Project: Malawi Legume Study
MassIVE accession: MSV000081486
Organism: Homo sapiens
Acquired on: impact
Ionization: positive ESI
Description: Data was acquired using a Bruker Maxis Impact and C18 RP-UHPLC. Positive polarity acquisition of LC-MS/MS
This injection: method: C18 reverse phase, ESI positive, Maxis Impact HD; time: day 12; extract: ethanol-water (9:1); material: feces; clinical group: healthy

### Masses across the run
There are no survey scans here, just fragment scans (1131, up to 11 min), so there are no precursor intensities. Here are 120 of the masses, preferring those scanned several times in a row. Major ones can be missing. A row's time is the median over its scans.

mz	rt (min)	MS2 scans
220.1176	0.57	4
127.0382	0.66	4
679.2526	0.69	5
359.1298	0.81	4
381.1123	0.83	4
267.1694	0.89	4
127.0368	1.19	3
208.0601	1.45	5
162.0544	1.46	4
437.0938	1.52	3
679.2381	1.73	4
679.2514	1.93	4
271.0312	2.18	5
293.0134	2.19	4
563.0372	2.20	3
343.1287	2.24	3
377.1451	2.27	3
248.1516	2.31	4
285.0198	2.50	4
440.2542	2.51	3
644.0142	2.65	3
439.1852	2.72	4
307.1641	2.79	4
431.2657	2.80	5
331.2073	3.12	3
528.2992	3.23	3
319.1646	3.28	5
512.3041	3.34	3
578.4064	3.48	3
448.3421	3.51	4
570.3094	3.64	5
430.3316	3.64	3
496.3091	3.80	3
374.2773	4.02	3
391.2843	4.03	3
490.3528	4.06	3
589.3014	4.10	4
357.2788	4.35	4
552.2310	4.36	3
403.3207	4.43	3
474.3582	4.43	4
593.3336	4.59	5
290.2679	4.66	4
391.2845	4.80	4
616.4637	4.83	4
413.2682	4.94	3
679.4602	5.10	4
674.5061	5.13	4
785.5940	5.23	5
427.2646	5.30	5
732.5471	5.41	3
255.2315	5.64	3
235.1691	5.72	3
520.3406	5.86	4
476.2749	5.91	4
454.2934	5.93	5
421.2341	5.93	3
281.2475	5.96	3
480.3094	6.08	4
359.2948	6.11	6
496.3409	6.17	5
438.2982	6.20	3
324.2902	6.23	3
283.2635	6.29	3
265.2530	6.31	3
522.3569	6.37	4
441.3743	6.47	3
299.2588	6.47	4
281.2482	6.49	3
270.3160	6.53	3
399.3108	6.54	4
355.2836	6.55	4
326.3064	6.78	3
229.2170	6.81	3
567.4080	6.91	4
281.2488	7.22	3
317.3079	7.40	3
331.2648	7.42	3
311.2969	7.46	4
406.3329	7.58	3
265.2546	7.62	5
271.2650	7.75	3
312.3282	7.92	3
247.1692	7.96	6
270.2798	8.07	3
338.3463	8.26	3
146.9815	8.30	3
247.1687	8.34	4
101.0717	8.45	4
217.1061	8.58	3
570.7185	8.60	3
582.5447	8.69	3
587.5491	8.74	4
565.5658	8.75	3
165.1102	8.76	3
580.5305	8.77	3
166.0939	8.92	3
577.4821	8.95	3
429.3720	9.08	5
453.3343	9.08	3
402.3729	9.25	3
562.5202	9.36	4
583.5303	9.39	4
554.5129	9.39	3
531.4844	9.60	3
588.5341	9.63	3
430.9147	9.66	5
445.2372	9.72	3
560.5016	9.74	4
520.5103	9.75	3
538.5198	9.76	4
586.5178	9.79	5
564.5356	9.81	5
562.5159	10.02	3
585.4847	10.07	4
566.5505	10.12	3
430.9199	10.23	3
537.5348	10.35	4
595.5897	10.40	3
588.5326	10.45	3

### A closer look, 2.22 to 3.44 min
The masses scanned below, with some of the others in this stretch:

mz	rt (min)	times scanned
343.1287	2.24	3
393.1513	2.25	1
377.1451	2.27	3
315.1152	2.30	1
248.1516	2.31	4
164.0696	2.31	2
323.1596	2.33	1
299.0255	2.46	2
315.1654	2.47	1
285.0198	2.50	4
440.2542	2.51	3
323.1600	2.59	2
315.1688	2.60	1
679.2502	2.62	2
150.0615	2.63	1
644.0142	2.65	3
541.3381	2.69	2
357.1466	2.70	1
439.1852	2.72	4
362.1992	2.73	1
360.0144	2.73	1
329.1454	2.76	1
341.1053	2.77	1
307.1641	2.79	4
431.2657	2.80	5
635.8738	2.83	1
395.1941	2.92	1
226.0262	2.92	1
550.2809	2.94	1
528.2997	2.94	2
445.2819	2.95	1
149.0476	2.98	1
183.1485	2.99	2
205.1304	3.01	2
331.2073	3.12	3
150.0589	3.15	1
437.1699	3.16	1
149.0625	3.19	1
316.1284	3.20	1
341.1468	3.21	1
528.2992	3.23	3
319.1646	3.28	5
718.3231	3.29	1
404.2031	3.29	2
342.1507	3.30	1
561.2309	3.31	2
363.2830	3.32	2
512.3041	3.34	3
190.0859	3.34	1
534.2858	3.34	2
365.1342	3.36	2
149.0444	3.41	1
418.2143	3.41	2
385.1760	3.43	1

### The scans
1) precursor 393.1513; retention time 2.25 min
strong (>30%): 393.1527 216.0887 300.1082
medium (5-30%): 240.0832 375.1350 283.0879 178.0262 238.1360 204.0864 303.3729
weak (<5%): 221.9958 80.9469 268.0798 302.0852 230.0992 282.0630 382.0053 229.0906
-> Tentative composition C16H21N6O6+. This scan alone may not settle the call. Estimated probability 0.72.
Annotated peaks:
  393.1527 = C16H21N6O6+ precursor
  300.1082 = C14H14N5O3+
  268.0798 = C12H14NO6+
Chance of each structure for C16H20N6O6 [M+H]+:
  COC(=O)NC(C(=O)OC)C(O)Cc1c(C)nc2n(C)c3nc[nH]c3c(=O)n12 0.27
  other 0.73

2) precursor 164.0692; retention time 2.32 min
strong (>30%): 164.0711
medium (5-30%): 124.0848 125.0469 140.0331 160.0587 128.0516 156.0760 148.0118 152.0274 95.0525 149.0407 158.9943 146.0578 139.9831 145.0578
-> Tentative composition C9H10NO2+. This scan alone may not settle the call.

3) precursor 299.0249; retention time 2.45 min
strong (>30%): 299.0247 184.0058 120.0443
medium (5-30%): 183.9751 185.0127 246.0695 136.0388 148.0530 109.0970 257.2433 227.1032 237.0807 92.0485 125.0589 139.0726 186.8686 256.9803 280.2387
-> Likely formula C10H10N4O3S2 ([M+H]+, ion C10H11N4O3S2+). This scan alone may not settle the call. Estimated probability 0.74.
Annotated peaks:
  299.0247 = C10H11N4O3S2+ precursor
  256.9803 = C7H5N4O3S2+
  185.0127 = C5H5N4O2S+
  184.0058 = C7H6NO3S+
  136.0388 = C7H6NO2+
  125.0589 = C7H9O2+
  120.0443 = C7H6NO+
  92.0485 = C6H6N+
Chance of each structure for C10H10N4O3S2 [M+H]+:
  Cc1nnc(NS(=O)(=O)c2ccc(NC=O)cc2)s1 (in silico) 0.11
  4-[(5-methyl-1,3,4-thiadiazol-2-yl)sulfamoyl]benzamide, Cc1nnc(NS(=O)(=O)c2ccc(C(N)=O)cc2)s1 0.04
  other 0.85

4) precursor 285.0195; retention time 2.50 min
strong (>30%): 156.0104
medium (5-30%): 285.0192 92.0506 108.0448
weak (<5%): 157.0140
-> Likely Sulfachloropyridazine, Nc1ccc(S(=O)(=O)Nc2ccc(Cl)nn2)cc1 (C10H9ClN4O2S, [M+H]+). Estimated probability 0.73. Class: Benzene and substituted derivatives.
Annotated peaks:
  285.0192 = C10H10ClN4O2S+ precursor
  156.0104 = C6H6NO2S+ (*S(=O)(=O)c1ccc(N)cc1)
  108.0448 = C6H6NO+
  92.0506 = C6H6N+ (*c1ccc(N)cc1)
Chance of each structure for C10H9ClN4O2S [M+H]+:
  Sulfachloropyridazine, Nc1ccc(S(=O)(=O)Nc2ccc(Cl)nn2)cc1 0.73
  Sulfaclozine, Nc1ccc(S(=O)(=O)Nc2cncc(Cl)n2)cc1 0.09
  other 0.18

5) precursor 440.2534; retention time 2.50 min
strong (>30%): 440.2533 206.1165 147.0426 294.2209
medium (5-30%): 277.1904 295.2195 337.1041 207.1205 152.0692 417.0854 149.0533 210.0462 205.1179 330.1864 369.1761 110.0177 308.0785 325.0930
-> Likely formula C25H33N3O4 ([M+H]+, ion C25H34N3O4+). Estimated probability 0.81.
Annotated peaks:
  440.2533 = C25H34N3O4+ precursor
  330.1864 = C23H24NO+
  294.2209 = C21H28N+
  277.1904 = C16H25N2O2+
  206.1165 = C12H16NO2+
  205.1179 = C8H17N2O4+
  152.0692 = C8H10NO2+
Chance of each structure for C25H33N3O4 [M+H]+:
  O=C(C=Cc1ccc(O)cc1)NCCCCNCCCNC(=O)CCc1ccc(O)cc1 (in silico) 0.20
  other 0.80

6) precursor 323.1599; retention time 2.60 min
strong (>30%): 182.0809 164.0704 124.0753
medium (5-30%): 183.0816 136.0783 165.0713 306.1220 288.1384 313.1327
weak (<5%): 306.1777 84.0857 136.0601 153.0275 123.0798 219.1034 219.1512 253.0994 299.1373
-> Tentative composition C16H23N2O5+. This scan alone may not settle the call. Estimated probability 0.76.
Annotated peaks:
  182.0809 = C9H12NO3+
  164.0704 = C9H10NO2+
  136.0601 = C4H10NO4+
  124.0753 = C7H10NO+
  123.0798 = C8H11O+

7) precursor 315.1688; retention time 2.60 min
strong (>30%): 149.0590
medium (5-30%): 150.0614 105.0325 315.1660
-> Likely formula C16H24N2O3 ([M+Na]+, ion C16H24N2NaO3+). This scan alone may not settle the call. Estimated probability 0.75.
Annotated peaks:
  315.1660 = C16H24N2NaO3+ precursor
  149.0590 = C9H9O2+
  105.0325 = C7H5O+

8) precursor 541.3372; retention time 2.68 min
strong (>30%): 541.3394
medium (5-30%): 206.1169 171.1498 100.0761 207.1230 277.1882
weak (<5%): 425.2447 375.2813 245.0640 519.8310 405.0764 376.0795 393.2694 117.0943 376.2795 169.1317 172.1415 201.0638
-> Tentative composition C30H45N4O5+. This scan alone may not settle the call. Estimated probability 0.74.
Annotated peaks:
  541.3394 = C30H45N4O5+ precursor
  425.2447 = C25H33N2O4+
  376.2795 = C18H38N3O5+
  375.2813 = C26H35N2+
  206.1169 = C12H16NO2+
  201.0638 = C11H9N2O2+
  171.1498 = C9H19N2O+
  100.0761 = C5H10NO+

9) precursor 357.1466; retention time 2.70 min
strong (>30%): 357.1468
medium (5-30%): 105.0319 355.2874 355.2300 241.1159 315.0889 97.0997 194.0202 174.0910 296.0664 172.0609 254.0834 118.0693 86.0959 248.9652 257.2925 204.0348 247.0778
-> Tentative composition C19H21N2O5+. This scan alone may not settle the call.

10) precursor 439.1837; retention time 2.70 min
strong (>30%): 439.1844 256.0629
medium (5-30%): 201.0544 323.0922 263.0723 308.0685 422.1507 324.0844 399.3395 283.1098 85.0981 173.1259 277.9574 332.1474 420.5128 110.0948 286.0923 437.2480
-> Tentative composition C24H27N2O6+. This scan alone may not settle the call.

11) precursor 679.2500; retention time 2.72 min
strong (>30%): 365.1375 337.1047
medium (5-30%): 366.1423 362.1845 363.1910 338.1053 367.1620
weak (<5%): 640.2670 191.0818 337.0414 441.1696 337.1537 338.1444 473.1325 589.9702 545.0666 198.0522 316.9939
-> Tentative composition C35H35N8O5S+. This scan alone may not settle the call. Estimated probability 0.67.
Chance of each structure for C35H34N8O5S [M+H]+:
  [C-]#[N+]C(=Cc1cc2c(s1)-c1ccc(N(C)CCOC(=O)NCc3ccc(COc4nc(N)nc5nc[nH]c45)cc3)cc1C2(C)C)C(=O)OC 0.22
  COC(=O)C(C#N)=Cc1cc2c(s1)-c1ccc(N(C)CCOC(=O)NCc3ccc(COc4nc(N)nc5nc[nH]c45)cc3)cc1C2(C)C 0.09
  other 0.69

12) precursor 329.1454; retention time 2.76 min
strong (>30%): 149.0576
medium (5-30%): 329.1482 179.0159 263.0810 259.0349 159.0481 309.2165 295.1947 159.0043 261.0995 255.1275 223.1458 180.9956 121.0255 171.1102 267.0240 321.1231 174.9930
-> Likely formula C16H22N2O4 ([M+Na]+, ion C16H22N2NaO4+). Another ion of the same compound would help confirm this. Estimated probability 0.77.
Annotated peaks:
  329.1482 = C16H22N2NaO4+ precursor
  171.1102 = C6H16N2NaO2+
  159.0043 = C7H4NaO3+
  149.0576 = C7H10NaO2+
  121.0255 = C5H6NaO2+

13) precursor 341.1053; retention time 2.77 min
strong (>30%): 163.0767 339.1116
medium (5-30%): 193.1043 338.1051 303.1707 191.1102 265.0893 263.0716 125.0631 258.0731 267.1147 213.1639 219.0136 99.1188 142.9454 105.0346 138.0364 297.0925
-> Tentative composition C19H17O6+. This scan alone may not settle the call.

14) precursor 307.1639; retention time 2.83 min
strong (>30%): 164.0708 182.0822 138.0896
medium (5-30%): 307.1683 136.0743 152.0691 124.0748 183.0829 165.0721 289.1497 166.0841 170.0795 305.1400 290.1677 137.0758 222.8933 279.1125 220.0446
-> Comes out with scan 12, and together they fit one molecule, C16H22N2O4, as [M+Na]+ there and [M+H]+ here. So this ion is probably C16H23N2O4+.
Annotated peaks:
  182.0822 = C9H12NO3+
  170.0795 = C8H12NO3+
  164.0708 = C9H10NO2+
  152.0691 = C8H10NO2+
  136.0743 = C8H10NO+
  124.0748 = C7H10NO+

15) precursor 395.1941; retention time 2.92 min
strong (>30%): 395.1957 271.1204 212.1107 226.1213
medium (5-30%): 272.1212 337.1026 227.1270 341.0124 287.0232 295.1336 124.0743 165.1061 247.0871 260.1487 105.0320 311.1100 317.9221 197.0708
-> Tentative composition C23H27N2O4+. This scan alone may not settle the call. Estimated probability 0.67.
Annotated peaks:
  395.1957 = C23H27N2O4+ precursor
  295.1336 = C19H19O3+
  247.0871 = C16H11N2O+
  227.1270 = C12H19O4+
  226.1213 = C15H16NO+
  197.0708 = C12H9N2O+
  124.0743 = C7H10NO+
  105.0320 = C7H5O+

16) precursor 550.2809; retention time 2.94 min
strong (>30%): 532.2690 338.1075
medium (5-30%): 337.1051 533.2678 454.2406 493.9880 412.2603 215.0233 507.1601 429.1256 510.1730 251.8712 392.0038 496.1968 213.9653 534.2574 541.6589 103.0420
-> Tentative composition C27H45NNaO7S+. Another ion of the same compound would help confirm this. Estimated probability 0.77.
Annotated peaks:
  532.2690 = C27H43NNaO6S+
  338.1075 = C16H20NO5S+
  337.1051 = C15H22NaO5S+

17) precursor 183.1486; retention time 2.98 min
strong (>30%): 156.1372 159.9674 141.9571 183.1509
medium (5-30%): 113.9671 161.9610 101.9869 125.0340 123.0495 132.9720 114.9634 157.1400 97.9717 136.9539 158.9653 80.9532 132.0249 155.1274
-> Composition C10H19N2O+; not identified further. This scan alone may not settle the call. Some main peaks are unassigned, so the spectrum may be mixed.

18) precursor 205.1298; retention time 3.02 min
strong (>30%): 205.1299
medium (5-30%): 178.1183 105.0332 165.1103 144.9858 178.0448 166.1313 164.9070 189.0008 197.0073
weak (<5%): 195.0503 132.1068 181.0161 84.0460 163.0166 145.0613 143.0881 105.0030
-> Tentative composition C10H18N2NaO+. This scan alone may not settle the call.

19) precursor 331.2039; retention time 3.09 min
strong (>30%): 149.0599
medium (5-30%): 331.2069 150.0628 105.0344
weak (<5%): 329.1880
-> Formula candidates: C17H32O4P+, score 0.19.

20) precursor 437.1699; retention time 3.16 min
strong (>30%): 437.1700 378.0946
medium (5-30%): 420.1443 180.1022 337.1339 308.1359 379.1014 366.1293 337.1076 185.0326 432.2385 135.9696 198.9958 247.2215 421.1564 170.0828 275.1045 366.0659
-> Tentative composition C24H25N2O6+. This scan alone may not settle the call. Estimated probability 0.71.
Annotated peaks:
  437.1700 = C24H25N2O6+ precursor
  420.1443 = C24H22NO6+
  378.0946 = C21H16NO6+
  337.1339 = C23H17N2O+
  337.1076 = C20H17O5+
  275.1045 = C19H15O2+
  180.1022 = C10H14NO2+

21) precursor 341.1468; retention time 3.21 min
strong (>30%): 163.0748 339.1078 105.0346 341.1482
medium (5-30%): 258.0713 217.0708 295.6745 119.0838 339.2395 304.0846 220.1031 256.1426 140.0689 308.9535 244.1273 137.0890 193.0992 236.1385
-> Tentative composition C17H22N2NaO4+. This scan alone may not settle the call.

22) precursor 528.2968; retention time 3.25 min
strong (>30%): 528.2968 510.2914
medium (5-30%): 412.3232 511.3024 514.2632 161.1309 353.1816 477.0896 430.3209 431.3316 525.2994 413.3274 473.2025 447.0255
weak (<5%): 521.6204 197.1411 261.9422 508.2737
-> Tentative composition C27H46NO7S+. This scan alone may not settle the call. Estimated probability 0.81.
Annotated peaks:
  528.2968 = C27H46NO7S+ precursor
  510.2914 = C27H44NO6S+
  412.3232 = C24H46NO2S+
  161.1309 = C12H17+

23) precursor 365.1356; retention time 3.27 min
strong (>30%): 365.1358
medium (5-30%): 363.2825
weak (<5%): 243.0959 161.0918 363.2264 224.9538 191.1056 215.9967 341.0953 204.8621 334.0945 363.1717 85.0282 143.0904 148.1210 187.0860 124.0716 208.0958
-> Composition C20H22NaO5+; not identified further. Another ion of the same compound would help confirm this.

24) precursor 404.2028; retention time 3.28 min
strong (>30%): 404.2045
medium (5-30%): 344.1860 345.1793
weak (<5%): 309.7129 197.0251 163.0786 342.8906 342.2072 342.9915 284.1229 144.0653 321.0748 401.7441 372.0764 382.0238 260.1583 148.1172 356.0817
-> Tentative composition C20H31NNaO6+. This scan alone may not settle the call.

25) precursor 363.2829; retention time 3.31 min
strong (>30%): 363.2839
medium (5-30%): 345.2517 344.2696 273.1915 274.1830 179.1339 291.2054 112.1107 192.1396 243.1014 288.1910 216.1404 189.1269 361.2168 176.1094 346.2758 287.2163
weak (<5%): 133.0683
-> Low-mass fragments fit 112.1107 C7H14N+.

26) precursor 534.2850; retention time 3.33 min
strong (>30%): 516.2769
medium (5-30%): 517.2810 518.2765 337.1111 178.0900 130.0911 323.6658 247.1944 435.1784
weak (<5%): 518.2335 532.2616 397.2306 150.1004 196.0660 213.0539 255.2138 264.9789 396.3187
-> Likely formula C27H45NO6S ([M+Na]+, ion C27H45NNaO6S+). Another ion of the same compound would help confirm this. Estimated probability 0.75.
Annotated peaks:
  516.2769 = C27H43NNaO5S+
  435.1784 = C21H32NaO6S+
  337.1111 = C17H21O5S+
  255.2138 = C16H31S+
  178.0900 = C7H16NO2S+

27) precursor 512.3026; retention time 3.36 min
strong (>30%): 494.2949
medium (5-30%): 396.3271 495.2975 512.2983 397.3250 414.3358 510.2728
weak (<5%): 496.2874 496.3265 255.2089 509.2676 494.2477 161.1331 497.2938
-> Appears at about the same time as scan 26, and together they fit one molecule, C27H45NO6S, as [M+Na]+ there and [M+H]+ here. So this ion is probably C27H46NO6S+.
Annotated peaks:
  512.2983 = C27H46NO6S+ precursor
  494.2949 = C27H44NO5S+
  414.3358 = C27H44NO2+
  396.3271 = C24H46NOS+
Chance of each structure for C27H45NO6S [M+H]+:
  CC1CNC2C(C)C3C(CC4C5CCC6CC(OS(=O)(=O)O)CCC6(C)C5CCC43C)OC2(O)C1 (in silico) 0.15
  other 0.85

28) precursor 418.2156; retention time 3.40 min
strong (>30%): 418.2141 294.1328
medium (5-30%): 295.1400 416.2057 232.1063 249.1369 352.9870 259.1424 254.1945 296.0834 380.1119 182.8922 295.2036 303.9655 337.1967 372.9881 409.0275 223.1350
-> Tentative composition C25H28N3O3+. This scan alone may not settle the call.

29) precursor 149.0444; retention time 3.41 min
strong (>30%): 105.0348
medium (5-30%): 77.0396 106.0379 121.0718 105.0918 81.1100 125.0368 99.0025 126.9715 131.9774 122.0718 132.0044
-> Low-mass fragments fit 77.0396 C6H5+.

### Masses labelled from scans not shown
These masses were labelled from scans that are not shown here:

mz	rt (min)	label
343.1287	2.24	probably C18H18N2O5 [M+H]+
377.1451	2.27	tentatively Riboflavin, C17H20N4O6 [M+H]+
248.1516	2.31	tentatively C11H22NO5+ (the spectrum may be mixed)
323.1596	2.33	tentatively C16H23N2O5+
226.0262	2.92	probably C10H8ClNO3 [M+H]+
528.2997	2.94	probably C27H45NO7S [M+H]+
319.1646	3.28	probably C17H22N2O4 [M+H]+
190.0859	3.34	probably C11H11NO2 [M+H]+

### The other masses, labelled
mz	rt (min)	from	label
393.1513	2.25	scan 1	tentatively C16H21N6O6+
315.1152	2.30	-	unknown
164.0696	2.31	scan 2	tentatively C9H10NO2+
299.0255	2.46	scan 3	probably C10H10N4O3S2 [M+H]+
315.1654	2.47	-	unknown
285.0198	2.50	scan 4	likely Sulfachloropyridazine, C10H9ClN4O2S [M+H]+, often an added standard
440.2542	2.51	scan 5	probably C25H33N3O4 [M+H]+
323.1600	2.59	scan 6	tentatively C16H23N2O5+
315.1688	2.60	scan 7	probably C16H24N2O3 [M+Na]+
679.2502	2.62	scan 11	tentatively C35H35N8O5S+
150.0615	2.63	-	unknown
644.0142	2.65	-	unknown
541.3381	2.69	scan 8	tentatively C30H45N4O5+
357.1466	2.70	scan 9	tentatively C19H21N2O5+
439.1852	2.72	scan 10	tentatively C24H27N2O6+
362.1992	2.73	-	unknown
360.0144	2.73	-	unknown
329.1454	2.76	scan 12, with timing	probably [M+Na]+ of the molecule that gives 307.1641 (C16H22N2O4)
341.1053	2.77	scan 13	tentatively C19H17O6+
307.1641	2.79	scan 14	probably C16H22N2O4 [M+H]+
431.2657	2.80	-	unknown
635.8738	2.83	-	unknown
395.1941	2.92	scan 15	tentatively C23H27N2O4+
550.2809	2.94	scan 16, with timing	probably [M+Na]+ of the molecule that gives 528.2997 (C27H45NO7S)
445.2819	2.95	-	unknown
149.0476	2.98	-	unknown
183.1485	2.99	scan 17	probably C10H19N2O+ (the spectrum may be mixed)
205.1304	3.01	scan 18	tentatively C10H18N2NaO+
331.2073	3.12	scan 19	unknown
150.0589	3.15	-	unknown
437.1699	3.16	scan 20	tentatively C24H25N2O6+
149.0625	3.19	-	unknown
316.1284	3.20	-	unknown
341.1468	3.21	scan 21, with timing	probably [M+Na]+ of the molecule that gives 319.1646 (C17H22N2O4)
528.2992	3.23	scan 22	tentatively C27H46NO7S+
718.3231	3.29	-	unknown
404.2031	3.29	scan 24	tentatively C20H31NNaO6+
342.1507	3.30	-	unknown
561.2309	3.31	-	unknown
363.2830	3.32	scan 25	unknown
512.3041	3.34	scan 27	probably C27H45NO6S [M+H]+
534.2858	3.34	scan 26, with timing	probably [M+Na]+ of the molecule that gives 512.3041 (C27H45NO6S)
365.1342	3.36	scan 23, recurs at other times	probably C20H22NaO5+ (perhaps background, or a peak's tail)
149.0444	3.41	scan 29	unknown
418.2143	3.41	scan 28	tentatively C25H28N3O3+
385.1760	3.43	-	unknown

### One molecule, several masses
- At 2.79 min, 2 masses probably come from one molecule, C16H22N2O4: 307.1641 [M+H]+ and 329.1454 [M+Na]+.
- At 2.94 min, 2 masses probably come from one molecule, C27H45NO7S: 528.2997 [M+H]+ and 550.2809 [M+Na]+.
- At 3.28 min, 2 masses probably come from one molecule, C17H22N2O4: 319.1646 [M+H]+ and 341.1468 [M+Na]+.
- At 3.34 min, 2 masses probably come from one molecule, C27H45NO6S: 512.3041 [M+H]+ and 534.2858 [M+Na]+.